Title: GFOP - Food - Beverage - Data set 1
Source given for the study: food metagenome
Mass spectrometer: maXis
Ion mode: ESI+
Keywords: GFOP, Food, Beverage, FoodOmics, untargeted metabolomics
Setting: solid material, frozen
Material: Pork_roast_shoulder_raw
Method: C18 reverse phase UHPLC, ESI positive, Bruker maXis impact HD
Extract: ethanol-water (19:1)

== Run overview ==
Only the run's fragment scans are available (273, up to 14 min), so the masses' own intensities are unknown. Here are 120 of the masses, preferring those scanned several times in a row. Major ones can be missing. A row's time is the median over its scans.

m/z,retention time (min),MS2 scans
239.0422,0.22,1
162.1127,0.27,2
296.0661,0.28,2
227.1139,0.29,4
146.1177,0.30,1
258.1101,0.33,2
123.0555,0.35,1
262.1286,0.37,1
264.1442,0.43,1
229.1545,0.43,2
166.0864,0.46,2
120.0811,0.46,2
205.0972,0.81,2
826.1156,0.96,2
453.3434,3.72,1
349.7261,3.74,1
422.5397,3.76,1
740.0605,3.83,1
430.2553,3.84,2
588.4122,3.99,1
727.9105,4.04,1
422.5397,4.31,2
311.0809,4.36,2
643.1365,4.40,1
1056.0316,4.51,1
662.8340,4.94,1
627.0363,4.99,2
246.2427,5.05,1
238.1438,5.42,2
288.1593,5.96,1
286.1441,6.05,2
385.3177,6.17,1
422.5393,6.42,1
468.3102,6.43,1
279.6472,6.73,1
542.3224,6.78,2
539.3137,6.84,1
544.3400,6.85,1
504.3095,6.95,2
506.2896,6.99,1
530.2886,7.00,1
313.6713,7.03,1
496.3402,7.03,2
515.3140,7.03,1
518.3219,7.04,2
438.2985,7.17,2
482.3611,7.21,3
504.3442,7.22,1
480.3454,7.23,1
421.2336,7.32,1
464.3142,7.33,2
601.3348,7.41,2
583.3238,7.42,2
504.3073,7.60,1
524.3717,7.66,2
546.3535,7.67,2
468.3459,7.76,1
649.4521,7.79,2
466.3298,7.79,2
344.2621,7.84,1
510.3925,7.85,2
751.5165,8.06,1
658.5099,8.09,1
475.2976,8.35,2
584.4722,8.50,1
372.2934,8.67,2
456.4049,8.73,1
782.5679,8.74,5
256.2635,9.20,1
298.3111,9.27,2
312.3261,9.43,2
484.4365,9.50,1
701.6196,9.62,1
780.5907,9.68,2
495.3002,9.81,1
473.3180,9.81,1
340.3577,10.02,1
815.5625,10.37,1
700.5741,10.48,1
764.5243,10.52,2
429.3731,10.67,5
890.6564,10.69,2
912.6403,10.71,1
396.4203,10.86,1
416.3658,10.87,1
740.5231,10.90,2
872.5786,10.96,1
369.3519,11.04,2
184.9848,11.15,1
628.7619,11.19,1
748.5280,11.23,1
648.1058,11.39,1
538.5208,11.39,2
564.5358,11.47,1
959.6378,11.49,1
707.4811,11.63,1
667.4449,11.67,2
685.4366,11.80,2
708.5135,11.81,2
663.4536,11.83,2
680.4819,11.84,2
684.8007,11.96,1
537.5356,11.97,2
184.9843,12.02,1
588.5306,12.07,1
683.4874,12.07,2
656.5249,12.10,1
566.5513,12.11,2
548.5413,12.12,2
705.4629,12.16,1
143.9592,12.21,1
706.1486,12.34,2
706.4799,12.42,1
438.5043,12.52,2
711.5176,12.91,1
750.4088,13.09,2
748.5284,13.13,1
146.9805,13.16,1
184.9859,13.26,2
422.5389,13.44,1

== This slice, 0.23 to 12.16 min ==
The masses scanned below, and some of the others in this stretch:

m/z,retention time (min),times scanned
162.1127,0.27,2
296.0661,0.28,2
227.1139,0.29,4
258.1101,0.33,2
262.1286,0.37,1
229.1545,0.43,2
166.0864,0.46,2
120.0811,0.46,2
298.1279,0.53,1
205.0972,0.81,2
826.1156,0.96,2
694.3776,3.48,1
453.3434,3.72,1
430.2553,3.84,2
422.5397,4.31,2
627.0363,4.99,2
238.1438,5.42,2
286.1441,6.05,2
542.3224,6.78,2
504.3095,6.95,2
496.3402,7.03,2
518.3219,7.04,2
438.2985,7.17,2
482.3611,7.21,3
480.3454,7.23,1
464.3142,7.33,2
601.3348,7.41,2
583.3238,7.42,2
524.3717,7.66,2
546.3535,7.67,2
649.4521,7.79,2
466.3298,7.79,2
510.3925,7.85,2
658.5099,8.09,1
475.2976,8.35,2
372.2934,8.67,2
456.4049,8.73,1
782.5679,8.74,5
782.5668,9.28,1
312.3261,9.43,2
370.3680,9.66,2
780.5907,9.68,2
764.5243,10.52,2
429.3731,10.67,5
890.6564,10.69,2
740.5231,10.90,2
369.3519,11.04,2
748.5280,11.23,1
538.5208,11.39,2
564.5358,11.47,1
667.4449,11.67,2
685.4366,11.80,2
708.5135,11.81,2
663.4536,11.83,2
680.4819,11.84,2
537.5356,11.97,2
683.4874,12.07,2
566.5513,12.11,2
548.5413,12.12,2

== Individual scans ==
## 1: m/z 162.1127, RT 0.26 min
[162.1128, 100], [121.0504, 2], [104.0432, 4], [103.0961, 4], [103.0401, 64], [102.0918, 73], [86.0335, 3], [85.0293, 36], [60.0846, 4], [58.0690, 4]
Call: C7H15NO3, seen as [M+H]+. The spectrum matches Carnitine, C[N+](C)(C)CC(O)CC(=O)[O-] (MSI level 2). Belongs to Organic nitrogen compounds / Organonitrogen compounds.
Peak formulas, by exact mass: m/z 85.0293 C4H5O2+ acylcarnitine marker | m/z 102.0918 C5H12NO+ (C2H4O2 lost) | m/z 103.0401 C4H7O3+ (C3H9N lost) | m/z 162.1128 precursor

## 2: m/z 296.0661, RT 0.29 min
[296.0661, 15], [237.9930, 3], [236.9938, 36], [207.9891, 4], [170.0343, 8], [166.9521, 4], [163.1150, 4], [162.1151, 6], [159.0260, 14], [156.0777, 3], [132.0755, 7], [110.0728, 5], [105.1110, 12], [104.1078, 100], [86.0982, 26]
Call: Best structure, with high confidence: Glycero-3-phosphocholine, C[N+](C)(C)CCOP(=O)([O-])OCC(O)CO (C8H20NO6P, [M+K]+). Confidence 0.92.
Structure candidates for C8H20NO6P [M+K]+, most likely first: 0.92 Glycero-3-phosphocholine, C[N+](C)(C)CCOP(=O)([O-])OCC(O)CO | 0.08 none of these
Peak formulas, by exact mass: m/z 104.1078 C5H14NO+ choline | m/z 236.9938 C5H11KO6P+ (piece *CCOP(=O)([O-])OCC(O)CO) | m/z 296.0661 precursor

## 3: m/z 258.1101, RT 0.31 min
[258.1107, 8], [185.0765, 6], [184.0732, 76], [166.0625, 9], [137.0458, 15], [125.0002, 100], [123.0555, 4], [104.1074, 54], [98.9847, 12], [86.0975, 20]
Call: Elutes with scan 2, and together they fit one molecule, C8H20NO6P, as [M+K]+ there and [M+H]+ here. Putatively Glycero-3-phosphocholine (C8H20NO6P, [M+H]+): C[N+](C)(C)CCOP(=O)([O-])OCC(O)CO.
Peak formulas, by exact mass: m/z 86.0975 C5H12N+ (C3H9O6P lost) | m/z 98.9847 H4O4P+ (C8H17NO2 lost) | m/z 104.1074 C5H14NO+ choline | m/z 125.0002 C2H6O4P+ (C6H15NO2 lost) | m/z 166.0625 C5H13NO3P+ (piece *P(=O)([O-])OCC[N+](C)(C)C) | m/z 184.0732 C5H15NO4P+ phosphocholine head group | m/z 258.1107 precursor

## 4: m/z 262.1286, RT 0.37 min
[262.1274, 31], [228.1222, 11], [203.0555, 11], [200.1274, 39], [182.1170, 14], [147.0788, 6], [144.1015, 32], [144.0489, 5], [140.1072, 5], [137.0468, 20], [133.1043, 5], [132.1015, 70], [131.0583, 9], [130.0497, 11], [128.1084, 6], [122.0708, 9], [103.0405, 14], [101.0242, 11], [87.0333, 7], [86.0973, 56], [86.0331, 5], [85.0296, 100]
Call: acylcarnitine; CAR 4:1;O2; C11H19NO6; [M+H]+.
Peak formulas, by exact mass: m/z 86.0973 C5H12N+ (C6H8O6 lost) | m/z 101.0242 C4H5O3+ (C7H15NO3 lost) | m/z 130.0497 C5H8NO3+ (C6H12O3 lost) | m/z 132.1015 C6H14NO2+ (C5H6O4 lost) | m/z 137.0468 C7H7NO2+• | m/z 140.1072 C8H14NO+ (C3H6O5 lost) | m/z 144.1015 C7H14NO2+ (C4H6O4 lost) | m/z 182.1170 C10H16NO2+ (CH4O4 lost) | m/z 203.0555 C8H11O6+ (C3H9N lost) | m/z 262.1274 precursor

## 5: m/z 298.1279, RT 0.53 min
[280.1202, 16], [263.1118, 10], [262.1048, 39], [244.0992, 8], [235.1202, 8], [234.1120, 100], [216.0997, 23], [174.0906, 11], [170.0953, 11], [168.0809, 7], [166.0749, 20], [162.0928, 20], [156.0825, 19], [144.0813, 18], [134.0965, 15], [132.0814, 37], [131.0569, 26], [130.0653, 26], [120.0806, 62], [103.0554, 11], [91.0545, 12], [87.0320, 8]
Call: Ion C14H20NO6+, likely [M+H]+ of C14H19NO6; structure open. Confidence 0.97. Class: Carboxylic acids and derivatives.
Structure candidates for C14H19NO6 [M+H]+, most likely first: 0.28 O=C(O)C(Cc1ccccc1)NCC1(O)OCC(O)C1O | 0.05 O=CC(NC(Cc1ccccc1)C(=O)O)C(O)C(O)CO (in silico) | 0.03 O=C(O)C(Cc1ccccc1)N=CC(O)C(O)C(O)CO (in silico) | 0.64 none of these
Peak formulas, by exact mass: m/z 91.0545 C7H7+ | m/z 120.0806 C8H10N+ (C6H10O6 lost) | m/z 130.0653 C9H8N+ (C5H12O6 lost) | m/z 132.0814 C9H10N+ (C5H10O6 lost) | m/z 134.0965 C9H12N+ (C5H8O6 lost) | m/z 144.0813 C10H10N+ (C4H10O6 lost) | m/z 168.0809 C12H10N+ | m/z 234.1120 C13H16NO3+ (CH2O2 + H2O lost)

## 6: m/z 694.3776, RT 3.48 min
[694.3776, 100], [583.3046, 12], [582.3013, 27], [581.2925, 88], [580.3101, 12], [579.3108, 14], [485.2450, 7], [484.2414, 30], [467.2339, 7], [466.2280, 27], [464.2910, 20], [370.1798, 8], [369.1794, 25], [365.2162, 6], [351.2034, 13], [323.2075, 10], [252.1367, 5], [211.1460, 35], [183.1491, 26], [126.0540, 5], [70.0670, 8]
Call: Ion C32H52N7O10+, likely [M+H]+ of C32H51N7O10; structure open. Confidence 0.97. Class: Polypeptides.
Peak formulas, by exact mass: m/z 183.1491 C10H19N2O+ | m/z 351.2034 C17H27N4O4+ | m/z 464.2910 C28H38N3O3+ | m/z 484.2414 C21H34N5O8+ | m/z 580.3101 C26H42N7O8+ (C6H10O2 lost) | m/z 581.2925 C26H41N6O9+ (C6H11NO lost) | m/z 694.3776 precursor

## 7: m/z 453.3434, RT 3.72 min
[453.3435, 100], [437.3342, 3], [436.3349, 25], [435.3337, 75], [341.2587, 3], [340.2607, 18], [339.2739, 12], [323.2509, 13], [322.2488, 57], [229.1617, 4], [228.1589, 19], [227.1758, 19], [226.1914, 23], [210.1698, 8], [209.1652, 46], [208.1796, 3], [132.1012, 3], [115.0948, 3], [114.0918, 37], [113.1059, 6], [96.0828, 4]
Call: The ion is C24H45N4O4+. Confidence 0.98.
Peak formulas, by exact mass: m/z 114.0918 C6H12NO+ | m/z 209.1652 C12H21N2O+ | m/z 226.1914 C12H24N3O+ | m/z 227.1758 C12H23N2O2+ | m/z 228.1589 C12H22NO3+ | m/z 322.2488 C18H32N3O2+ (C6H13NO2 lost) | m/z 340.2607 C18H34N3O3+ (C6H11NO lost) | m/z 435.3337 C24H43N4O3+ (H2O lost) | m/z 453.3435 precursor

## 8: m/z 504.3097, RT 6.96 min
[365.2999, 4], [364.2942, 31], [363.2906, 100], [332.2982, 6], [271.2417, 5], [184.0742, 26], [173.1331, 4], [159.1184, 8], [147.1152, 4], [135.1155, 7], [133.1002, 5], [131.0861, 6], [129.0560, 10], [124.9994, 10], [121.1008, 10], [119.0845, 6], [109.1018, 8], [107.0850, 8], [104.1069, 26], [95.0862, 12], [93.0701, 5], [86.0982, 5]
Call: The ion is C25H47NO7P+. Confidence 0.99. Class: Glycerophospholipids.
Peak formulas, by exact mass: m/z 93.0701 C7H9+ | m/z 95.0862 C7H11+ | m/z 104.1069 C5H14NO+ | m/z 107.0850 C8H11+ | m/z 109.1018 C8H13+ | m/z 121.1008 C9H13+ | m/z 124.9994 C2H6O4P+ | m/z 131.0861 C10H11+ | m/z 173.1331 C13H17+ | m/z 184.0742 C5H15NO4P+ | m/z 271.2417 C20H31+ | m/z 363.2906 C23H39O3+ (C2H8NO4P lost)

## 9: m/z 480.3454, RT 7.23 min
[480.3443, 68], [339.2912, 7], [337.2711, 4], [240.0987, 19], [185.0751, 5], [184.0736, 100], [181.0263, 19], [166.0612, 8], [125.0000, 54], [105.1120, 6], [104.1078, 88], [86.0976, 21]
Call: Ion C24H51NO6P+, likely [M+H]+ of C24H50NO6P; structure open. Confidence 0.99. Class: Glycerophospholipids.
Peak formulas, by exact mass: m/z 104.1078 C5H14NO+ | m/z 125.0000 C2H6O4P+ | m/z 181.0263 C5H10O5P+ | m/z 184.0736 C5H15NO4P+ | m/z 339.2912 C21H39O3+ | m/z 480.3443 precursor

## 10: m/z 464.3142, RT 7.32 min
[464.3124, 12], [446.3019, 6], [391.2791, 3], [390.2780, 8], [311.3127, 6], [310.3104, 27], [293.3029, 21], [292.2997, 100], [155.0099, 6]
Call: Ion C23H47NO6P+, likely [M+H]+ of C23H46NO6P; structure open. Confidence 0.99.
Structure candidates for C23H46NO6P [M+H]+, most likely first: 0.14 CCCCCC=CCC=CCCCCCCCCNCCOP(=O)(O)OCC(O)CO (in silico) | 0.86 none of these
Peak formulas, by exact mass: m/z 155.0099 C3H8O5P+ | m/z 292.2997 C20H38N+ (C3H9O6P lost) | m/z 310.3104 C20H40NO+ (C3H7O5P lost) | m/z 390.2780 C20H41NO4P+ (C3H6O2 lost) | m/z 464.3124 precursor

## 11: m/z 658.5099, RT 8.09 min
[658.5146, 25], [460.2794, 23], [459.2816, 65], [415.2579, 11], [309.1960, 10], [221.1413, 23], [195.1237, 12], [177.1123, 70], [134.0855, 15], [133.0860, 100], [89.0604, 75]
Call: The ion is C33H72NO11+. Confidence 0.92.
Peak formulas, by exact mass: m/z 89.0604 C4H9O2+ | m/z 133.0860 C6H13O3+ | m/z 177.1123 C8H17O4+ | m/z 195.1237 C8H19O5+ | m/z 221.1413 C13H19NO2+• | m/z 459.2816 C20H43O11+ (C13H29N lost) | m/z 658.5146 precursor

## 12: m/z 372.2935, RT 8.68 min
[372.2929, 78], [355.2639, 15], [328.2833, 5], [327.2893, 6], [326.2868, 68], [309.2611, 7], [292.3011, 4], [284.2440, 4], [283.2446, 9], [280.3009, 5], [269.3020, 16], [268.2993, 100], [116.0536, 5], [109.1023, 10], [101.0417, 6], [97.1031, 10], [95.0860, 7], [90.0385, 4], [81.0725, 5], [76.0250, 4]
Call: Ion C21H42NO2S+, likely [M+H]+ of C21H41NO2S; structure open. Confidence 0.95. Class: Carboxylic acids and derivatives.
Structure candidates for C21H41NO2S [M+H]+, most likely first: 0.22 CCCCCCCCCCCCCCCCCC1NC(C(=O)O)CS1 (in silico) | 0.78 none of these
Peak formulas, by exact mass: m/z 95.0860 C7H11+ | m/z 101.0417 C5H9S+ | m/z 109.1023 C8H13+ | m/z 116.0536 C5H10NS+ | m/z 268.2993 C18H38N+ (C3H4O2S lost) | m/z 280.3009 C19H38N+ (C2H4O2S lost) | m/z 292.3011 C20H38N+ (CH4O2S lost) | m/z 309.2611 C20H37S+ (CH5NO2 lost) | m/z 326.2868 C20H40NS+ (CH2O2 lost) | m/z 372.2929 precursor

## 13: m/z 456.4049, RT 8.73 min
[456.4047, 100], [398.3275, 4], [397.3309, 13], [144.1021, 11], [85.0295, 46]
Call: The ion is C27H54NO4+. Confidence 1.00. Class: Fatty Acyls.
Peak formulas, by exact mass: m/z 85.0295 C4H5O2+ | m/z 144.1021 C7H14NO2+ | m/z 397.3309 C24H45O4+ (C3H9N lost) | m/z 398.3275 C23H44NO4+ (C4H10 lost) | m/z 456.4047 precursor

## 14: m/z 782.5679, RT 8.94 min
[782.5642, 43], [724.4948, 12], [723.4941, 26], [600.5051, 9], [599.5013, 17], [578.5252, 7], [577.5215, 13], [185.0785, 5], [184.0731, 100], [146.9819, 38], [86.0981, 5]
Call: The ion is C42H82NNaO8P+. Confidence 0.97. Class: Glycerophospholipids.
Peak formulas, by exact mass: m/z 146.9819 C2H5NaO4P+ | m/z 577.5215 C37H69O4+ | m/z 599.5013 C37H68NaO4+ (C5H14NO4P lost) | m/z 723.4941 C39H73NaO8P+ (C3H9N lost) | m/z 782.5642 precursor

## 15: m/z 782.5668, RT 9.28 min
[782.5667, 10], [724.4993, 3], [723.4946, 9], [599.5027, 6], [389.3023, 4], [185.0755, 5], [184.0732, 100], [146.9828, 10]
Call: The ion is C42H82NNaO8P+. Confidence 0.97. Class: Glycerophospholipids.
Peak formulas, by exact mass: m/z 146.9828 C2H5NaO4P+ | m/z 389.3023 C23H42NaO3+ | m/z 723.4946 C39H73NaO8P+ (C3H9N lost) | m/z 782.5667 precursor

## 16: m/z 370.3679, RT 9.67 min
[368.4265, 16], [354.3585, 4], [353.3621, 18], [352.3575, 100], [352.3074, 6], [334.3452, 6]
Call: Ion C23H48NO2+, likely [M+H]+ of C23H47NO2; structure open. Confidence 0.96.
Peak formulas, by exact mass: m/z 352.3575 C23H46NO+ (H2O lost)

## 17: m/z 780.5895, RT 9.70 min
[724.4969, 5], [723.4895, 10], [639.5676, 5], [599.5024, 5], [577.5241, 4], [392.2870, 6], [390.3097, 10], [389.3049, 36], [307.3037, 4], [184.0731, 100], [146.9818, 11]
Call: The ion is C45H83NO7P+. Confidence 0.99. Class: Glycerophospholipids.
Peak formulas, by exact mass: m/z 184.0731 C5H15NO4P+ | m/z 389.3049 C25H41O3+ | m/z 599.5024 C39H67O4+ (C6H16NO3P lost)

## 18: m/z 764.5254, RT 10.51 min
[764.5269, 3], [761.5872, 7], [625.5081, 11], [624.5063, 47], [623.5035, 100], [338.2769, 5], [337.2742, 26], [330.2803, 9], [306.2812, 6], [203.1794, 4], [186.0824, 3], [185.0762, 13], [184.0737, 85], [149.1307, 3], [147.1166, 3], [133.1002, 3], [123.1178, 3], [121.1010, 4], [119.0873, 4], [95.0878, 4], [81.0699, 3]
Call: The ion is C43H75NO8P+. Confidence 1.00. Class: Glycerophospholipids.
Peak formulas, by exact mass: m/z 121.1010 C9H13+ | m/z 184.0737 C5H15NO4P+ | m/z 203.1794 C15H23+ | m/z 330.2803 C22H36NO+ | m/z 337.2742 C21H37O3+ | m/z 623.5035 C41H67O4+ (C2H8NO4P lost) | m/z 764.5269 precursor

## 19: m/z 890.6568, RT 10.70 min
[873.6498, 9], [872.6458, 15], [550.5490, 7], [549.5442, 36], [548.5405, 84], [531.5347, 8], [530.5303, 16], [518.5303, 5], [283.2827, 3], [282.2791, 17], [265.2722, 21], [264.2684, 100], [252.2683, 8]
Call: Ion C48H92NO13+, likely [M+H]+ of C48H91NO13; structure open. Confidence 0.99. Class: Sphingolipids.
Peak formulas, by exact mass: m/z 252.2683 C17H34N+ | m/z 264.2684 C18H34N+ | m/z 282.2791 C18H36NO+ | m/z 518.5303 C35H68NO+ | m/z 530.5303 C36H68NO+ | m/z 548.5405 C36H70NO2+ | m/z 872.6458 C48H90NO12+ (H2O lost)

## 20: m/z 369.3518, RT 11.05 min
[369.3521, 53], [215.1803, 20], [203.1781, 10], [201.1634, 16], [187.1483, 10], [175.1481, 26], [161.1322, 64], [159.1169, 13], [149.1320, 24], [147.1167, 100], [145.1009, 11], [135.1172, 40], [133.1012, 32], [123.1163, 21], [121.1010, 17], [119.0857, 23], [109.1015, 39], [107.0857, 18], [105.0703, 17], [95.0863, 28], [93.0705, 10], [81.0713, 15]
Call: The ion is C27H45+. Confidence 1.00. Class: Steroids and steroid derivatives.
Peak formulas, by exact mass: m/z 93.0705 C7H9+ | m/z 95.0863 C7H11+ | m/z 105.0703 C8H9+ | m/z 107.0857 C8H11+ | m/z 109.1015 C8H13+ | m/z 119.0857 C9H11+ | m/z 121.1010 C9H13+ | m/z 123.1163 C9H15+ | m/z 133.1012 C10H13+ | m/z 135.1172 C10H15+ | m/z 145.1009 C11H13+ | m/z 147.1167 C11H15+ | m/z 149.1320 C11H17+ | m/z 159.1169 C12H15+ | m/z 161.1322 C12H17+ | m/z 175.1481 C13H19+ (C14H26 lost) | m/z 187.1483 C14H19+ (C13H26 lost) | m/z 201.1634 C15H21+ (C12H24 lost) | m/z 215.1803 C16H23+ (C11H22 lost) | m/z 369.3521 precursor

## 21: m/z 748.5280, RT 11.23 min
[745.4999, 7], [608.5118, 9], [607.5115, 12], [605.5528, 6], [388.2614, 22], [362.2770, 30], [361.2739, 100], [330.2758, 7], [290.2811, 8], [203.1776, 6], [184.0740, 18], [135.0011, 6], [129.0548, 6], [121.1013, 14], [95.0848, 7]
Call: The ion is C43H75NO7P+. Confidence 1.00. Class: Glycerophospholipids.
Peak formulas, by exact mass: m/z 95.0848 C7H11+ | m/z 121.1013 C9H13+ | m/z 129.0548 C6H9O3+ | m/z 184.0740 C5H15NO4P+ | m/z 361.2739 C23H37O3+ | m/z 388.2614 C20H39NO4P+ | m/z 605.5528 C39H73O4+ (C4H2NO3P lost) | m/z 607.5115 C41H67O3+ (C2H8NO4P lost)

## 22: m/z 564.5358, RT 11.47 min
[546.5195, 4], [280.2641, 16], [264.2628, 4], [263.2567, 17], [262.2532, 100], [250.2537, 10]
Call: Ion C36H70NO3+, likely [M+H]+ of C36H69NO3; structure open. Confidence 0.97. Class: Sphingolipids.
Peak formulas, by exact mass: m/z 250.2537 C17H32N+ | m/z 262.2532 C18H32N+ | m/z 280.2641 C18H34NO+

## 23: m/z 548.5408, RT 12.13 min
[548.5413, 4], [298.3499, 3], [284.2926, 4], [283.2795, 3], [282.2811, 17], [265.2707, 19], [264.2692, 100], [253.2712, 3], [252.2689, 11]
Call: The fragments point to ceramide: Cer 18:1;O2/18:0, C36H71NO3, [M+H-H2O]+.
Peak formulas, by exact mass: m/z 252.2689 C17H34N+ | m/z 264.2692 C18H34N+ | m/z 548.5413 precursor

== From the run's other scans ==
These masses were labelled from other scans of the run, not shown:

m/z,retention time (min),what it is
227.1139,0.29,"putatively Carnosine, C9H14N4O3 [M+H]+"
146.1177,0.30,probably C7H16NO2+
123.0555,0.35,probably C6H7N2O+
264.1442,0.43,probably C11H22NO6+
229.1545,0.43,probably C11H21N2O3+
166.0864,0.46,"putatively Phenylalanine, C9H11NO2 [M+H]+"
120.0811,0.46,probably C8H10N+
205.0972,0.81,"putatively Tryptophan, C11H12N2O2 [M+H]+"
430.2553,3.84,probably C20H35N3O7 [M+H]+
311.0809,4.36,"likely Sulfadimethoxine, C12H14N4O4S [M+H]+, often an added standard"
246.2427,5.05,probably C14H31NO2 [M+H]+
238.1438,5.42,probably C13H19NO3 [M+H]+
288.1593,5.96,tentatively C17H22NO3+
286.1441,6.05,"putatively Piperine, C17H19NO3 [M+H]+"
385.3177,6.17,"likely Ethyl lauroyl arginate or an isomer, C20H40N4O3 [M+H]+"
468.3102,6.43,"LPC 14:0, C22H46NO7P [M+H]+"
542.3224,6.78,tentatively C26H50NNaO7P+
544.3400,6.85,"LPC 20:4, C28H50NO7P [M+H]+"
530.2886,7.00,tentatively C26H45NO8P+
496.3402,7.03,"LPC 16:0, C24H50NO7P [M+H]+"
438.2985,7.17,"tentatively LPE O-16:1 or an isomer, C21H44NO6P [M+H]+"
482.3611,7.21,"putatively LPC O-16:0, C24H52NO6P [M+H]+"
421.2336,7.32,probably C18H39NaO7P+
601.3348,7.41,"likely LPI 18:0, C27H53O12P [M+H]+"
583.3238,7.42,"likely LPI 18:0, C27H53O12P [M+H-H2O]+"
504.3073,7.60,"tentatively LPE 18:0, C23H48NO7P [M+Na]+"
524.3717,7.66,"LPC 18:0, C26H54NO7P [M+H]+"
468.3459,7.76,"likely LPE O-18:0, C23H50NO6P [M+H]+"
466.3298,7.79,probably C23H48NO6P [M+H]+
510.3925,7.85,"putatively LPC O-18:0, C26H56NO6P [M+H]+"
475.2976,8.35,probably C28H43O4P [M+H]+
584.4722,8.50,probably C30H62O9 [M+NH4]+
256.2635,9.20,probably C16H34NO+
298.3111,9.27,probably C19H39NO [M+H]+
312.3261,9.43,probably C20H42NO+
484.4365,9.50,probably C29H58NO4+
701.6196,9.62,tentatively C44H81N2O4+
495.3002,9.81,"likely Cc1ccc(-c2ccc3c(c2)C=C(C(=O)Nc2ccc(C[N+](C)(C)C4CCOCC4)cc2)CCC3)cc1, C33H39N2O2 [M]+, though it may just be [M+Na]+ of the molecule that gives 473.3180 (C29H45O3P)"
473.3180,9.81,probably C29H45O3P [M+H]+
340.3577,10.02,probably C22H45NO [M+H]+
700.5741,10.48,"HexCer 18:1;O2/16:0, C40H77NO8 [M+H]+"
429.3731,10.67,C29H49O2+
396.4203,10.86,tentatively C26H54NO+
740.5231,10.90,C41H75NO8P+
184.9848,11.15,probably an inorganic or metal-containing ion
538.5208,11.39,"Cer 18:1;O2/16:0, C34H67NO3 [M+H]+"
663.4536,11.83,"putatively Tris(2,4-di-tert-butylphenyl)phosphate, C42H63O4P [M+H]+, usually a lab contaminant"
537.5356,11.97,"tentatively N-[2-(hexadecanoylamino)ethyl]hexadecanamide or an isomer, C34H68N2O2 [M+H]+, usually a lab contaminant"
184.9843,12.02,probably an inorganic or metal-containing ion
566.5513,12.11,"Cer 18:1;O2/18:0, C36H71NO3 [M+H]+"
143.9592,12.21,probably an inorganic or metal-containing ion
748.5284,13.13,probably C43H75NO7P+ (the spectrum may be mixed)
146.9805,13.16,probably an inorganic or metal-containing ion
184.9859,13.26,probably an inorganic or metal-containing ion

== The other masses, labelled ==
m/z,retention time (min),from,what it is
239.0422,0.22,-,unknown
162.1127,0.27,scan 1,"putatively Carnitine, C7H15NO3 [M+H]+"
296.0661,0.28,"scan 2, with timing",probably [M+K]+ of the molecule that gives 258.1101 (putatively Glycero-3-phosphocholine)
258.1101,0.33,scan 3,"putatively Glycero-3-phosphocholine, C8H20NO6P [M+H]+"
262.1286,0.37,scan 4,"CAR 4:1;O2, C11H19NO6 [M+H]+"
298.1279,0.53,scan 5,probably C14H19NO6 [M+H]+
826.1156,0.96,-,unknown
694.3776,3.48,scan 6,probably C32H51N7O10 [M+H]+
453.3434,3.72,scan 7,C24H45N4O4+
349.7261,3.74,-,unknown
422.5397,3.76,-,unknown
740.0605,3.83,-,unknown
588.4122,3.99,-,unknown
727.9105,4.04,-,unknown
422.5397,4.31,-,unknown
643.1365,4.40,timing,"probably [2M+Na]+ of the molecule that gives 311.0809 (likely Sulfadimethoxine), often an added standard"
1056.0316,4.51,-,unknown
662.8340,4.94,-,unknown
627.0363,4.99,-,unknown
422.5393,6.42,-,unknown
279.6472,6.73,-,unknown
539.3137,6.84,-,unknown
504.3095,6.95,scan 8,C25H47NO7P+
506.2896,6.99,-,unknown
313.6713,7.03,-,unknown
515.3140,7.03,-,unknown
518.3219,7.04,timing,probably [M+Na]+ of the molecule that gives 496.3402 (LPC 16:0)
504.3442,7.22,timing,probably [M+Na]+ of the molecule that gives 482.3611 (putatively LPC O-16:0)
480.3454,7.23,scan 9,probably C24H50NO6P [M+H]+
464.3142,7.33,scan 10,probably C23H46NO6P [M+H]+
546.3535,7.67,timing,probably [M+Na]+ of the molecule that gives 524.3717 (LPC 18:0)
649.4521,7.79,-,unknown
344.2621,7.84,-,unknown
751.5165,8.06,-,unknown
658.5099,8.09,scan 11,C33H72NO11+
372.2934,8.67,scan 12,probably C21H41NO2S [M+H]+
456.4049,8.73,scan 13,C27H54NO4+
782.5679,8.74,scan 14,C42H82NNaO8P+
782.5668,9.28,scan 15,C42H82NNaO8P+
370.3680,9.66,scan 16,probably C23H47NO2 [M+H]+
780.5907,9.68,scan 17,C45H83NO7P+
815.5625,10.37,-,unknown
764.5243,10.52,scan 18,C43H75NO8P+
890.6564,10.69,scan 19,probably C48H91NO13 [M+H]+
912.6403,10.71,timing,probably [M+Na]+ of the molecule that gives 890.6564 (C48H91NO13)
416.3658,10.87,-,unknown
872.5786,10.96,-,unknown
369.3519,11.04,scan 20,C27H45+
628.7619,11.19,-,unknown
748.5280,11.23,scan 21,C43H75NO7P+
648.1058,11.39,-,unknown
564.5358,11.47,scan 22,probably C36H69NO3 [M+H]+
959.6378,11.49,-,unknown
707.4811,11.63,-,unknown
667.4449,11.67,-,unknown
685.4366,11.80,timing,"probably [M+Na]+ of the molecule that gives 663.4536 (putatively Tris(2,4-di-tert-butylphenyl)phosphate), usually a lab contaminant"
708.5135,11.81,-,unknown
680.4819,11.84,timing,"probably [M+NH4]+ of the molecule that gives 663.4536 (putatively Tris(2,4-di-tert-butylphenyl)phosphate), usually a lab contaminant"
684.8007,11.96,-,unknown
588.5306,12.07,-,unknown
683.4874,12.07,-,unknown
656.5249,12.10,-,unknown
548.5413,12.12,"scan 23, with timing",probably [M+H-H2O]+ of the molecule that gives 566.5513 (Cer 18:1;O2/18:0)
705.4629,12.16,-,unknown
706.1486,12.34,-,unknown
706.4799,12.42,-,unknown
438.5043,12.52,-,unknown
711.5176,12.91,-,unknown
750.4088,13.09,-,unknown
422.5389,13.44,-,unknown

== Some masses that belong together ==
- At 0.33 min, 2 masses probably come from one molecule, putatively Glycero-3-phosphocholine (C8H20NO6P): 258.1101 [M+H]+ and 296.0661 [M+K]+.
- At 4.36 min, 2 masses probably come from one molecule, likely Sulfadimethoxine (C12H14N4O4S), often an added standard: 311.0809 [M+H]+ and 643.1365 [2M+Na]+.
- At 7.03 min, 2 masses probably come from one molecule, LPC 16:0 (C24H50NO7P): 496.3402 [M+H]+ and 518.3219 [M+Na]+.
- At 7.21 min, 2 masses probably come from one molecule, putatively LPC O-16:0 (C24H52NO6P): 482.3611 [M+H]+ and 504.3442 [M+Na]+.
- At 7.66 min, 2 masses probably come from one molecule, LPC 18:0 (C26H54NO7P): 524.3717 [M+H]+ and 546.3535 [M+Na]+.
- At 10.69 min, 2 masses probably come from one molecule, C48H91NO13: 890.6564 [M+H]+ and 912.6403 [M+Na]+.
- At 11.83 min, 3 masses probably come from one molecule, putatively Tris(2,4-di-tert-butylphenyl)phosphate (C42H63O4P), usually a lab contaminant: 663.4536 [M+H]+, 685.4366 [M+Na]+ and 680.4819 [M+NH4]+.
- At 12.11 min, 2 masses probably come from one molecule, Cer 18:1;O2/18:0 (C36H71NO3): 566.5513 [M+H]+ and 548.5413 [M+H-H2O]+.